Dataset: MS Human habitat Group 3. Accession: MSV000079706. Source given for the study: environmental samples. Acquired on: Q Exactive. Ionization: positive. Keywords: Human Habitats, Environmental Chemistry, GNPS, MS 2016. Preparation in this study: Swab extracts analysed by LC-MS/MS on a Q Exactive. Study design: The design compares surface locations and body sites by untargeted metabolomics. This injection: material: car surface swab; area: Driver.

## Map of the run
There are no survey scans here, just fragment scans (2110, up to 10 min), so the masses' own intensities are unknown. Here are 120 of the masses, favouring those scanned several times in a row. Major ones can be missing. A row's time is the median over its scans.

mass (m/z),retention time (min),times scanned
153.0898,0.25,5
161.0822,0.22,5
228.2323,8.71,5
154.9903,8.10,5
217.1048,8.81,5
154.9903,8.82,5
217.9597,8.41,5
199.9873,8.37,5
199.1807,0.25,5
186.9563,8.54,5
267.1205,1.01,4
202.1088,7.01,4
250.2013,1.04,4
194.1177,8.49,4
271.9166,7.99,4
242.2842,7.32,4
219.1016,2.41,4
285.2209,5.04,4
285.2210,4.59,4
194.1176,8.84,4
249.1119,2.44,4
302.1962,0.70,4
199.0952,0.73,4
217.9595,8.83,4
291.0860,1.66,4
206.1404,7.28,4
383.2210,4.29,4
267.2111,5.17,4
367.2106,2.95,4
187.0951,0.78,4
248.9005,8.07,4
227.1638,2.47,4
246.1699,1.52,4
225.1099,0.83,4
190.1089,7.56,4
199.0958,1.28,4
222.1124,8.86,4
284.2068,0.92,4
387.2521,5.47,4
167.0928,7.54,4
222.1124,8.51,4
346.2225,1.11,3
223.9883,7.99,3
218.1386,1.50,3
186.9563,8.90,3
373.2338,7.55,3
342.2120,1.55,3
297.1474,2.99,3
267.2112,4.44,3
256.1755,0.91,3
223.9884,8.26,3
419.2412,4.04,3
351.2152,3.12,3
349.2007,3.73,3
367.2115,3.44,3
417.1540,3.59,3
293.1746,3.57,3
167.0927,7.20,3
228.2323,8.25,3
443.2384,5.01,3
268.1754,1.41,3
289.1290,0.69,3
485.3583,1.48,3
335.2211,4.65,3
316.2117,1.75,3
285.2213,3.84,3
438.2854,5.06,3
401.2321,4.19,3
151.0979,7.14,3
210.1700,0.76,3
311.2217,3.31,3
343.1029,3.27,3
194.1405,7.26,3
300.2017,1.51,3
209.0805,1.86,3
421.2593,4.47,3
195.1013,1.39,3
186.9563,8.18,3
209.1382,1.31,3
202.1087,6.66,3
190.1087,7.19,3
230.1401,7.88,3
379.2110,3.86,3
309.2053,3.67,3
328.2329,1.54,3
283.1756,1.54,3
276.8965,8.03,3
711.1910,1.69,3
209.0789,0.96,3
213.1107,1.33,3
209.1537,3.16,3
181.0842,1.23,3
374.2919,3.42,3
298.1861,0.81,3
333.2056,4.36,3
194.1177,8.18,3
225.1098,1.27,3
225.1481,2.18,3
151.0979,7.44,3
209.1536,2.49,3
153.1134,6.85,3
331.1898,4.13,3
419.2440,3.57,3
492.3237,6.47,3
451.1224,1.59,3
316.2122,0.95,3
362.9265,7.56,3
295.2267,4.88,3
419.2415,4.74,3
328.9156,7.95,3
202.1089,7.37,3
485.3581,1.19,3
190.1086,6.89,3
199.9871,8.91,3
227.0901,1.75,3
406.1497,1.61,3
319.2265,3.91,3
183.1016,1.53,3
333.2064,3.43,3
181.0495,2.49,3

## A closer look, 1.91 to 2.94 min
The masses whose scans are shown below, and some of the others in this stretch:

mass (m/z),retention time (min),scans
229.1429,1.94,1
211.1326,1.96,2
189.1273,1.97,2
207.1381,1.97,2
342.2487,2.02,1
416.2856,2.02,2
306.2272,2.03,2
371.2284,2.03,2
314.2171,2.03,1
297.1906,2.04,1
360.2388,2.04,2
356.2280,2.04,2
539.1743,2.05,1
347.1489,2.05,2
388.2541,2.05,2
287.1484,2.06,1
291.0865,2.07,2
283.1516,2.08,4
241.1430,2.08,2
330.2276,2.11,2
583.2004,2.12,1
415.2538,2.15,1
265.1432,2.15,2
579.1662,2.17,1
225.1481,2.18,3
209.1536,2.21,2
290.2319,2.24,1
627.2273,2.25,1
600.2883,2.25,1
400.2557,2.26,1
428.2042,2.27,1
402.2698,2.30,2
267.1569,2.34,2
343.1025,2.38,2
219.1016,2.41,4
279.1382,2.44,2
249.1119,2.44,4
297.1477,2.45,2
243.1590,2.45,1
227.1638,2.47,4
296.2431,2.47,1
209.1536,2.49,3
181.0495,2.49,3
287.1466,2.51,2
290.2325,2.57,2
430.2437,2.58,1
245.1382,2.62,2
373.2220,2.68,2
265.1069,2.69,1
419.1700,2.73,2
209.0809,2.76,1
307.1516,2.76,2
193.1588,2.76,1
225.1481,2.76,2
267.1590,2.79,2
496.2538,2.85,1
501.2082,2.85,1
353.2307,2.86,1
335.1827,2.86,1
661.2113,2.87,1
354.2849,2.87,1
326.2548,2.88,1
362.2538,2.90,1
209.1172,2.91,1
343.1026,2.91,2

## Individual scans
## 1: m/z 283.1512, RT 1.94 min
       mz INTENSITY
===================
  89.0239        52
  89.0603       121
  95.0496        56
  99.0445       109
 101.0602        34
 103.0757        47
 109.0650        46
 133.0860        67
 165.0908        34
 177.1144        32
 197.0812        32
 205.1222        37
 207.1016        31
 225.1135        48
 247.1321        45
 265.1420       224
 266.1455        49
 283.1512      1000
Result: Likely formula C13H24O5 ([M+Na]+, ion C13H24NaO5+). A better scan would help confirm this. Confidence 0.77.
Peak assignments:
89.0239 = C3H5O3+
89.0603 = C4H9O2+
95.0496 = C6H7O+
99.0445 = C5H7O2+
101.0602 = C5H9O2+
103.0757 = C5H11O2+
109.0650 = C7H9O+
133.0860 = C6H13O3+
165.0908 = C10H13O2+
205.1222 = C13H17O2+
265.1420 = C13H22NaO4+ (H2O lost)
283.1512 = C13H24NaO5+ precursor

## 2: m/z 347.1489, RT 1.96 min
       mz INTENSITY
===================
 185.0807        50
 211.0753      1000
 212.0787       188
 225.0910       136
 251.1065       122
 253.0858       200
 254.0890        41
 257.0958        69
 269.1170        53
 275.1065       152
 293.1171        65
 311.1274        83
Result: [M+H]+ of C19H22O6; a weak lead is Oc1ccc2cc1-c1cc(ccc1O)CC(O)C(O)CC(O)C(O)C2 or something close to it. Confidence 0.51.
Peak assignments:
185.0807 = C9H13O4+
211.0753 = C14H11O2+
225.0910 = C15H13O2+
251.1065 = C17H15O2+
253.0858 = C16H13O3+
257.0958 = C19H13O+
269.1170 = C17H17O3+ (C2H6O3 lost)
275.1065 = C19H15O2+
293.1171 = C19H17O3+ (3 H2O lost)
311.1274 = C19H19O4+ (2 H2O lost)
Chance of each structure for C19H22O6 [M+H]+:
Oc1ccc2cc1-c1cc(ccc1O)CC(O)C(O)CC(O)C(O)C2 0.35
Oc1ccc2cc1-c1cc(ccc1O)CC(O)C(O)C(O)CC(O)C2 0.11
none of these 0.54

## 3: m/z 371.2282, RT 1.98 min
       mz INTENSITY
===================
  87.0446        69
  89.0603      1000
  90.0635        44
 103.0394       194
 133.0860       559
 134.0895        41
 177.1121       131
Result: [M+H]+ of C16H34O9, probably Octaethylene glycol, OCCOCCOCCOCCOCCOCCOCCOCCO. Confidence 0.90. Class: Organooxygen compounds.
Peak assignments:
87.0446 = C4H7O2+
89.0603 = C4H9O2+ (piece *CCOCCO)
103.0394 = C4H7O3+
133.0860 = C6H13O3+ (piece *CCOCCOCCO)
177.1121 = C8H17O4+ (piece *CCOCCOCCOCCO)
Chance of each structure for C16H34O9 [M+H]+:
Octaethylene glycol, OCCOCCOCCOCCOCCOCCOCCOCCO 0.90
none of these 0.10

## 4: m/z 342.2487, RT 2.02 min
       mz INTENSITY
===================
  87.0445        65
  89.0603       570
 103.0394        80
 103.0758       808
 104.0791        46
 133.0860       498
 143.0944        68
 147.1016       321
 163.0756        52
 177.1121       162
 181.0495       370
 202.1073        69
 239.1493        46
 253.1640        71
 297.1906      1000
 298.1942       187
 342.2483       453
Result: Likely formula C15H32O7 ([M+NH4]+, ion C15H36NO7+). Confidence 0.75.
Peak assignments:
87.0445 = C4H7O2+
89.0603 = C4H9O2+
103.0394 = C4H7O3+
103.0758 = C5H11O2+
133.0860 = C6H13O3+
147.1016 = C7H15O3+
163.0756 = C10H11O2+
177.1121 = C8H17O4+
239.1493 = C10H23O6+
253.1640 = C11H25O6+ (C4H11NO lost)
297.1906 = C13H29O7+ (C2H7N lost)
342.2483 = C15H36NO7+ precursor

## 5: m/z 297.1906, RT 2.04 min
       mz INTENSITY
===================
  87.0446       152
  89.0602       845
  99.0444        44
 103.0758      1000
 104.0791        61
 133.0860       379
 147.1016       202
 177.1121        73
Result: [M+H]+ of C13H28O7, probably hexaethylene glycol monomethyl ether, COCCOCCOCCOCCOCCOCCO. Confidence 0.75. Class: Organooxygen compounds.
Peak assignments:
87.0446 = C4H7O2+
89.0602 = C4H9O2+
99.0444 = C5H7O2+
103.0758 = C5H11O2+ (piece *CCOCCOC)
133.0860 = C6H13O3+
147.1016 = C7H15O3+ (piece *CCOCCOCCOC)
177.1121 = C8H17O4+
Chance of each structure for C13H28O7 [M+H]+:
hexaethylene glycol monomethyl ether, COCCOCCOCCOCCOCCOCCO 0.75
none of these 0.25

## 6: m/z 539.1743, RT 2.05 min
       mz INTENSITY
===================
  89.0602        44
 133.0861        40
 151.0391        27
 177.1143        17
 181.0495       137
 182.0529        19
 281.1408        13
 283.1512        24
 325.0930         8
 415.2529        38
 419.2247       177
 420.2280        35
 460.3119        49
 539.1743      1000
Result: Fragments with one fitting formula: 133.0861 C6H13O3+, 89.0602 C4H9O2+. No formula scored well. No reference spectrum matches.

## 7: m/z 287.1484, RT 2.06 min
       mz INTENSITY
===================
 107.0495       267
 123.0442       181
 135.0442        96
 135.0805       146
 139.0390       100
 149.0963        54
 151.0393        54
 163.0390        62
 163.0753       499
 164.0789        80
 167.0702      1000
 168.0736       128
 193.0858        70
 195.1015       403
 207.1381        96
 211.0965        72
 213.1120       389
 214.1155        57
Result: Likely formula C14H22O6 ([M+H]+, ion C14H23O6+). Confidence 0.88.
Peak assignments:
107.0495 = C7H7O+
123.0442 = C7H7O2+
135.0442 = C8H7O2+
135.0805 = C9H11O+
139.0390 = C7H7O3+
149.0963 = C10H13O+
151.0393 = C8H7O3+
167.0702 = C9H11O3+
193.0858 = C11H13O3+
195.1015 = C11H15O3+ (C3H8O3 lost)
207.1381 = C13H19O2+ (CH4O4 lost)
211.0965 = C11H15O4+ (C3H8O2 lost)
213.1120 = C11H17O4+ (C3H6O2 lost)
Chance of each structure for C14H22O6 [M+H]+:
COc1cc(CCCO)cc(OC)c1OC(CO)CO 0.14
none of these 0.86

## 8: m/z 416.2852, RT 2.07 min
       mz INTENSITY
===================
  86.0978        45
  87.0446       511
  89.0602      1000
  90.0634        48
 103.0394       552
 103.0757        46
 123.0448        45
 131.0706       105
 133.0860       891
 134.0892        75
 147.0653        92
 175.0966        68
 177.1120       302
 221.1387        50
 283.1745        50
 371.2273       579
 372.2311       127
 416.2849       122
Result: Likely formula C18H38O9 ([M+NH4]+, ion C18H42NO9+). Confidence 0.76. Class: Organooxygen compounds.
Peak assignments:
87.0446 = C4H7O2+
89.0602 = C4H9O2+
103.0394 = C4H7O3+
103.0757 = C5H11O2+
123.0448 = C7H7O2+
131.0706 = C6H11O3+
133.0860 = C6H13O3+
147.0653 = C6H11O4+
175.0966 = C8H15O4+
177.1120 = C8H17O4+
221.1387 = C10H21O5+
283.1745 = C12H27O7+
371.2273 = C16H35O9+ (C2H7N lost)
416.2849 = C18H42NO9+ precursor

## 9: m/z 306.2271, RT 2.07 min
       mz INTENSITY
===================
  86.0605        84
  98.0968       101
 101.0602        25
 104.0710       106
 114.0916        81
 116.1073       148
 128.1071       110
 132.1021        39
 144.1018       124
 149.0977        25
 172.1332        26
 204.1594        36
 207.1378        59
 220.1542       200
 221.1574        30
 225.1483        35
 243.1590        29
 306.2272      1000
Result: Best ion formula, uncertain: C15H32NO5+. A better scan would help confirm this. Confidence 0.89.
Peak assignments:
101.0602 = C5H9O2+
172.1332 = C9H18NO2+
204.1594 = C10H22NO3+
207.1378 = C13H19O2+
220.1542 = C10H22NO4+ (C5H10O lost)
225.1483 = C13H21O3+
243.1590 = C13H23O4+
306.2272 = C15H32NO5+ precursor

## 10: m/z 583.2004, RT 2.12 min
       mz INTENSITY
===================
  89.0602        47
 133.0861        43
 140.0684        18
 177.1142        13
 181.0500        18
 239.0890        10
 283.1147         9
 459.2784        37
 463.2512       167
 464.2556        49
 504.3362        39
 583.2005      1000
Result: Fragments with one fitting formula: 133.0861 C6H13O3+, 89.0602 C4H9O2+. No formula scored well. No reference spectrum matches.

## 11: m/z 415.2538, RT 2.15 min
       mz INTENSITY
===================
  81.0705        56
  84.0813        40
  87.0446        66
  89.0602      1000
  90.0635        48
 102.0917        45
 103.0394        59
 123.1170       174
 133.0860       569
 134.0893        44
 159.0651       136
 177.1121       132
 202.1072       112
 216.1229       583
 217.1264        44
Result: [M+H]+ of C18H38O10, probably Nonaethylene glycol, OCCOCCOCCOCCOCCOCCOCCOCCOCCO. Confidence 0.86. Class: Organooxygen compounds.
Peak assignments:
81.0705 = C6H9+
87.0446 = C4H7O2+
89.0602 = C4H9O2+ (piece *CCOCCO)
103.0394 = C4H7O3+
123.1170 = C9H15+
133.0860 = C6H13O3+ (piece *CCOCCOCCO)
159.0651 = C7H11O4+
177.1121 = C8H17O4+ (piece *CCOCCOCCOCCO)
Chance of each structure for C18H38O10 [M+H]+:
Nonaethylene glycol, OCCOCCOCCOCCOCCOCCOCCOCCOCCO 0.86
none of these 0.14

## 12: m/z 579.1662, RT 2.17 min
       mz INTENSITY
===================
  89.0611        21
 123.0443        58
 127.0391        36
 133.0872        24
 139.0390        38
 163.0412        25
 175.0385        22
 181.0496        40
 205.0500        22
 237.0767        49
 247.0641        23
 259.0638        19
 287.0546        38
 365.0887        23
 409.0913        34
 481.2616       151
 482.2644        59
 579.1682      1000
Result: Best ion formula, uncertain: C25H32NaO14+. Confidence 0.68.
Peak assignments:
123.0443 = C7H7O2+
127.0391 = C6H7O3+
139.0390 = C7H7O3+
175.0385 = C10H7O3+
181.0496 = C9H9O4+
205.0500 = C11H9O4+
237.0767 = C12H13O5+
287.0546 = C15H11O6+
409.0913 = C22H17O8+
579.1682 = C25H32NaO14+ precursor
Chance of each structure for C25H32O14 [M+Na]+:
COc1cc(C(O)C(O)CO)ccc1OC1OC(COC(=O)c2cc(OC)c(O)c(OC)c2)C(O)C(O)C1O (in silico) 0.12
none of these 0.88

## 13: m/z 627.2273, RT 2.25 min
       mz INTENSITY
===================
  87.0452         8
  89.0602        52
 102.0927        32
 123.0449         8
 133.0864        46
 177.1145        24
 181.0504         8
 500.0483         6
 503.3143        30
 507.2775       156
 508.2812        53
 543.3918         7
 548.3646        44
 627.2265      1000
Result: Fragments with one fitting formula: 133.0864 C6H13O3+, 89.0602 C4H9O2+. No formula scored well. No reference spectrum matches.

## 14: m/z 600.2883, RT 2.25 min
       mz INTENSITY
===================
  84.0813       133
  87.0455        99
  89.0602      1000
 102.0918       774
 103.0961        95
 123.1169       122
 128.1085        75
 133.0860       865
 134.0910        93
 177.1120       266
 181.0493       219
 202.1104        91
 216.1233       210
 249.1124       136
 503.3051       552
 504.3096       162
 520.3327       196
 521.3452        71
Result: Precursor loses SO3 to 520.3327. Fragments with one fitting formula: 133.0860 C6H13O3+, 123.1169 C9H15+, 102.0918 C5H12NO+, 89.0602 C4H9O2+, 84.0813 C5H10N+. No formula scored well. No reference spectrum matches.

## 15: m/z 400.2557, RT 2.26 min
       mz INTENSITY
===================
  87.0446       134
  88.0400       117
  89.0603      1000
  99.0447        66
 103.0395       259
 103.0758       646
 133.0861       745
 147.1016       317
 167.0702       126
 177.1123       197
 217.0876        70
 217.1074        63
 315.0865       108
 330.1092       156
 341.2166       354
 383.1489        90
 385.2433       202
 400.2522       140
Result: Fragments with one fitting formula: 147.1016 C7H15O3+, 133.0861 C6H13O3+, 103.0758 C5H11O2+, 103.0395 C4H7O3+, 99.0447 C5H7O2+, 89.0603 C4H9O2+, 88.0400 C3H6NO2+, 87.0446 C4H7O2+. No formula scored well. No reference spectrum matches.

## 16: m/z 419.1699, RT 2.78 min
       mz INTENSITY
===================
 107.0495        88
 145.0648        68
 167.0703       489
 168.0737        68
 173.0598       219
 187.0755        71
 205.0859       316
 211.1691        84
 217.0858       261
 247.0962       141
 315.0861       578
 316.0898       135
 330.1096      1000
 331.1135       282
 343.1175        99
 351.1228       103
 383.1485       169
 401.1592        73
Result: [M+H]+ of C22H26O8; probably syringaresinol, COc1cc(C2OCC3C(c4cc(OC)c(O)c(OC)c4)OCC23)cc(OC)c1O or a near isomer. Confidence 0.79.
Peak assignments:
107.0495 = C7H7O+
145.0648 = C10H9O+
167.0703 = C9H11O3+
173.0598 = C11H9O2+
187.0755 = C12H11O2+
205.0859 = C12H13O3+
217.0858 = C13H13O3+
247.0962 = C14H15O4+
315.0861 = C17H15O6+
330.1096 = C18H18O6+•
343.1175 = C19H19O6+ (C3H8O2 lost)
351.1228 = C21H19O5+
383.1485 = C22H23O6+ (2 H2O lost)
401.1592 = C22H25O7+ (H2O lost)
Chance of each structure for C22H26O8 [M+H]+:
syringaresinol, COc1cc(C2OCC3C(c4cc(OC)c(O)c(OC)c4)OCC23)cc(OC)c1O 0.43
none of these 0.57

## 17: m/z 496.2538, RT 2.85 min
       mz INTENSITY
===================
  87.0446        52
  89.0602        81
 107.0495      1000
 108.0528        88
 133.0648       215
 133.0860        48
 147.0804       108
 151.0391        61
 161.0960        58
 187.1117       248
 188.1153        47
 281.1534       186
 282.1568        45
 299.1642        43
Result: [M+NH4]+ of C25H34O9; a weak lead is OCC1OC(OC(CCc2ccc(O)cc2)CC(O)CCc2ccc(O)cc2)C(O)C(O)C1O or something close to it. Confidence 0.52.
Peak assignments:
87.0446 = C4H7O2+
89.0602 = C4H9O2+
107.0495 = C7H7O+
133.0648 = C9H9O+
133.0860 = C6H13O3+
147.0804 = C10H11O+
151.0391 = C8H7O3+
161.0960 = C11H13O+
187.1117 = C13H15O+
299.1642 = C19H23O3+

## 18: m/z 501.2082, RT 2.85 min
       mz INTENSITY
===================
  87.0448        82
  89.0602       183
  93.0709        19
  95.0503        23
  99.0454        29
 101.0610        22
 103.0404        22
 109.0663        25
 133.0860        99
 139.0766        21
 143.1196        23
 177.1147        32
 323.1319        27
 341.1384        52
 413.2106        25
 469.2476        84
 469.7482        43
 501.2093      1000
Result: Comes out with scan 17, and the two masses fit one molecule, C25H34O9, as [M+NH4]+ there and [M+Na]+ here. The ion is then C25H34NaO9+.
Peak assignments:
87.0448 = C4H7O2+
89.0602 = C4H9O2+
93.0709 = C7H9+
133.0860 = C6H13O3+
323.1319 = C11H24NaO9+
341.1384 = C20H21O5+
501.2093 = C25H34NaO9+ precursor

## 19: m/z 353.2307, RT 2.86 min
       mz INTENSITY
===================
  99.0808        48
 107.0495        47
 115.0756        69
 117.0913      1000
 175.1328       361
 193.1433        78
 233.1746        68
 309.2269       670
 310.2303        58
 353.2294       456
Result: Best ion formula, uncertain: C20H33O5+. The call may need more than this one scan. Confidence 0.63.
Peak assignments:
99.0808 = C6H11O+
107.0495 = C7H7O+
115.0756 = C6H11O2+
117.0913 = C6H13O2+
175.1328 = C9H19O3+
193.1433 = C9H21O4+
233.1746 = C12H25O4+
353.2294 = C20H33O5+ precursor

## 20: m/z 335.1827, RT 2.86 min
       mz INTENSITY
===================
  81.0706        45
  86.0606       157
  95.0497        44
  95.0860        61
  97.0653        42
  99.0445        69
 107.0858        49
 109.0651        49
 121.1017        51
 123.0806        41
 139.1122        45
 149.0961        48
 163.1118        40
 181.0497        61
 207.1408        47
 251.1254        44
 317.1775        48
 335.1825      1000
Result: Best ion formula, uncertain: C17H28NaO5+. A better scan would help confirm this. Confidence 0.84.
Peak assignments:
81.0706 = C6H9+
95.0497 = C6H7O+
95.0860 = C7H11+
97.0653 = C6H9O+
99.0445 = C5H7O2+
107.0858 = C8H11+
109.0651 = C7H9O+
121.1017 = C9H13+
123.0806 = C8H11O+
139.1122 = C9H15O+
149.0961 = C10H13O+
163.1118 = C11H15O+
181.0497 = C9H9O4+
251.1254 = C12H20NaO4+ (C5H8O lost)
335.1825 = C17H28NaO5+ precursor
Chance of each structure for C17H28O5 [M+Na]+:
Arteether, CCOC1OC2OC3(C)CCC4C(C)CCC(C1C)C24OO3 0.19
none of these 0.81

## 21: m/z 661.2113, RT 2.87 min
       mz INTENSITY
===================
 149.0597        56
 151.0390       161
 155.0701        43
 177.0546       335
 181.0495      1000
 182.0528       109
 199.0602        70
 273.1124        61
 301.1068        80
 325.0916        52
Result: The ion is C32H37O15+. Confidence 0.98.
Peak assignments:
149.0597 = C9H9O2+
151.0390 = C8H7O3+
155.0701 = C8H11O3+
177.0546 = C10H9O3+
181.0495 = C9H9O4+
199.0602 = C9H11O5+
273.1124 = C16H17O4+
301.1068 = C17H17O5+
325.0916 = C15H17O8+

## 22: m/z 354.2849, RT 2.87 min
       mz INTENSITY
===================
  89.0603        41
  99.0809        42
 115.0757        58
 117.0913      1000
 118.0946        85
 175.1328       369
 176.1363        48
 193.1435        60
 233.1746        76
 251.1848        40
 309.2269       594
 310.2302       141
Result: Likely formula C17H36O6 ([M+NH4]+, ion C17H40NO6+). Confidence 0.96. Class: Organooxygen compounds.
Peak assignments:
89.0603 = C4H9O2+
99.0809 = C6H11O+
115.0757 = C6H11O2+
117.0913 = C6H13O2+
175.1328 = C9H19O3+
193.1435 = C9H21O4+
251.1848 = C12H27O5+
309.2269 = C15H33O6+ (C2H7N lost)
Chance of each structure for C17H36O6 [M+NH4]+:
CCOCC(C)OCC(C)OCC(C)OCC(C)OCC(C)O 0.43
CCOC(C)COC(C)COC(C)COC(C)COC(C)CO 0.11
CCOCCCOCCCOCCCOCCCOCCCO (in silico) 0.03
none of these 0.43

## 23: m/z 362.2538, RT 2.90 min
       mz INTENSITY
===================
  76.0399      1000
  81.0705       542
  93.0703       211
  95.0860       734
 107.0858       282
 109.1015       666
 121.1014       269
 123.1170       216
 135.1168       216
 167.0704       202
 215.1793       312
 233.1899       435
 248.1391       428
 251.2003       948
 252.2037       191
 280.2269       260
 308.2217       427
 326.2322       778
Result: Likely formula C18H35NO6 ([M+H]+, ion C18H36NO6+). Confidence 0.97. Class: Carboxylic acids and derivatives.
Peak assignments:
76.0399 = C2H6NO2+
81.0705 = C6H9+
93.0703 = C7H9+
95.0860 = C7H11+
107.0858 = C8H11+
109.1015 = C8H13+
121.1014 = C9H13+
123.1170 = C9H15+
135.1168 = C10H15+
167.0704 = C9H11O3+
215.1793 = C16H23+
233.1899 = C16H25O+
251.2003 = C16H27O2+
280.2269 = C17H30NO2+
308.2217 = C18H30NO3+ (3 H2O lost)
326.2322 = C18H32NO4+ (2 H2O lost)
Chance of each structure for C18H35NO6 [M+H]+:
O=C(O)CNC(=O)CCCCCCCC(O)C(O)CCCCCCO (in silico) 0.16
none of these 0.84

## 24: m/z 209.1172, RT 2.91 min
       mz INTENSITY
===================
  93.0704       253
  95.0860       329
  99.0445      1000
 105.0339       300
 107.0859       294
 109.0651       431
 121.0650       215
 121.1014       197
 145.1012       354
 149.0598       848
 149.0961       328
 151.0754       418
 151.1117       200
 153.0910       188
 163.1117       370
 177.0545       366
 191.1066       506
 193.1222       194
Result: The ion is C12H17O3+. Confidence 1.00.
Peak assignments:
93.0704 = C7H9+
95.0860 = C7H11+
99.0445 = C5H7O2+
105.0339 = C7H5O+
107.0859 = C8H11+
109.0651 = C7H9O+
121.0650 = C8H9O+ (C4H8O2 lost)
121.1014 = C9H13+ (C3H4O3 lost)
145.1012 = C11H13+ (CH2O2 + H2O lost)
149.0598 = C9H9O2+ (C3H8O lost)
149.0961 = C10H13O+ (C2H4O2 lost)
151.0754 = C9H11O2+ (C3H6O lost)
151.1117 = C10H15O+ (C2H2O2 lost)
153.0910 = C9H13O2+ (C3H4O lost)
163.1117 = C11H15O+ (CH2O2 lost)
191.1066 = C12H15O2+ (H2O lost)

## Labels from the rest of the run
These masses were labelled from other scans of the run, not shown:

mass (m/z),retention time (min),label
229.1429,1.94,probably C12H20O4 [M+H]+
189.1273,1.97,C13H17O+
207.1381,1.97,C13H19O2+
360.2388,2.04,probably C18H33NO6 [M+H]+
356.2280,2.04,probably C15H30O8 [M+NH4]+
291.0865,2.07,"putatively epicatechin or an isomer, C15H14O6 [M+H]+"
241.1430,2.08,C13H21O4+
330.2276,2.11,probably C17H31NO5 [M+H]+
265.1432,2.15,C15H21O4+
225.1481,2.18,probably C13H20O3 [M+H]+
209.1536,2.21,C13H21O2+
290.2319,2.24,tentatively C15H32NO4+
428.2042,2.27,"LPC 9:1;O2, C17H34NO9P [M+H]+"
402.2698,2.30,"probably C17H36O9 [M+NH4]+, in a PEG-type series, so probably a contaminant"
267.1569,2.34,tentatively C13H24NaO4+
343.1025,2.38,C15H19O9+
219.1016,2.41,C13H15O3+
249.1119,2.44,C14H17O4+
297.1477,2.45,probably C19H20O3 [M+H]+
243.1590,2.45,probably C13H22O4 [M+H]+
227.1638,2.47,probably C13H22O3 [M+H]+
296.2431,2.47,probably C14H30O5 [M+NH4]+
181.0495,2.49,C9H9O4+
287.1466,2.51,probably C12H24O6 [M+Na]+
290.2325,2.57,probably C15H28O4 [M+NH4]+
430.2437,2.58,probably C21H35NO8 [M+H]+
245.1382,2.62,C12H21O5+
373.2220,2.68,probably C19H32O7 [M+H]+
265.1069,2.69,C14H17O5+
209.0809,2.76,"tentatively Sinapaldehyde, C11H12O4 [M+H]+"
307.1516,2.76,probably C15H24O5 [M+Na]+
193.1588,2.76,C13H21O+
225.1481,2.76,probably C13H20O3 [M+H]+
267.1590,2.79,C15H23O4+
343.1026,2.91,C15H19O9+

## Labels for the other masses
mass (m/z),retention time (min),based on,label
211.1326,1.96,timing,probably [M+H-H2O]+ of the molecule that gives 229.1429 (C12H20O4)
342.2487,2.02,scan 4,"probably C15H32O7 [M+NH4]+, in a PEG-type series, so probably a contaminant"
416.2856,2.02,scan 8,"probably C18H38O9 [M+NH4]+, in a PEG-type series, so probably a contaminant"
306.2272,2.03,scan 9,tentatively C15H32NO5+
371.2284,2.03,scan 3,"likely Octaethylene glycol, C16H34O9 [M+H]+, usually a lab contaminant"
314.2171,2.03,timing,"probably [M+NH4]+ of the molecule that gives 297.1906 (likely hexaethylene glycol monomethyl ether), usually a lab contaminant"
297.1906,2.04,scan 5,"likely hexaethylene glycol monomethyl ether, C13H28O7 [M+H]+, usually a lab contaminant"
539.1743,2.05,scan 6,not assigned
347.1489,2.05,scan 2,"tentatively Oc1ccc2cc1-c1cc(ccc1O)CC(O)C(O)CC(O)C(O)C2 or an isomer, C19H22O6 [M+H]+"
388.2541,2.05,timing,"probably [M+NH4]+ of the molecule that gives 371.2284 (likely Octaethylene glycol), usually a lab contaminant"
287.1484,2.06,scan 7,probably C14H22O6 [M+H]+
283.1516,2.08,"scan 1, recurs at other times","probably C13H24O5 [M+Na]+ (perhaps background, or a peak's tail)"
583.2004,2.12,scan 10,not assigned
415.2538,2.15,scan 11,"likely Nonaethylene glycol, C18H38O10 [M+H]+, usually a lab contaminant"
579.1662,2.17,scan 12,tentatively C25H32NaO14+
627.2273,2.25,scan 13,not assigned
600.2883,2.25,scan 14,not assigned
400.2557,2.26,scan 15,not assigned
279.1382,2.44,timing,probably [M+H-H2O]+ of the molecule that gives 297.1477 (C19H20O3)
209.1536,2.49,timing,probably [M+H-H2O]+ of the molecule that gives 227.1638 (C13H22O3)
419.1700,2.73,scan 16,"likely syringaresinol or an isomer, C22H26O8 [M+H]+"
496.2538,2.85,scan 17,"tentatively OCC1OC(OC(CCc2ccc(O)cc2)CC(O)CCc2ccc(O)cc2)C(O)C(O)C1O or an isomer, C25H34O9 [M+NH4]+"
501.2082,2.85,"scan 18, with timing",probably [M+Na]+ of the molecule that gives 496.2538 (C25H34O9)
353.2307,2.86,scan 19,tentatively C20H33O5+
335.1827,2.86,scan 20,tentatively C17H28NaO5+
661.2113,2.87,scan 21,C32H37O15+
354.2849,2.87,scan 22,probably C17H36O6 [M+NH4]+
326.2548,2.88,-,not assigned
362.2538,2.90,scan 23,probably C18H35NO6 [M+H]+
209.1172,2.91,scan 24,C12H17O3+

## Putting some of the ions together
- At 1.94 min, 2 masses probably come from one molecule, C12H20O4: 229.1429 [M+H]+ and 211.1326 [M+H-H2O]+.
- At 2.03 min, 2 masses probably come from one molecule, likely Octaethylene glycol (C16H34O9), usually a lab contaminant: 371.2284 [M+H]+ and 388.2541 [M+NH4]+.
- At 2.04 min, 2 masses probably come from one molecule, likely hexaethylene glycol monomethyl ether (C13H28O7), usually a lab contaminant: 297.1906 [M+H]+ and 314.2171 [M+NH4]+.
- At 2.45 min, 2 masses probably come from one molecule, C19H20O3: 297.1477 [M+H]+ and 279.1382 [M+H-H2O]+.
- At 2.47 min, 2 masses probably come from one molecule, C13H22O3: 227.1638 [M+H]+ and 209.1536 [M+H-H2O]+.
- At 2.85 min, 2 masses probably come from one molecule, tentatively OCC1OC(OC(CCc2ccc(O)cc2)CC(O)CCc2ccc(O)cc2)C(O)C(O)C1O or an isomer (C25H34O9): 496.2538 [M+NH4]+ and 501.2082 [M+Na]+.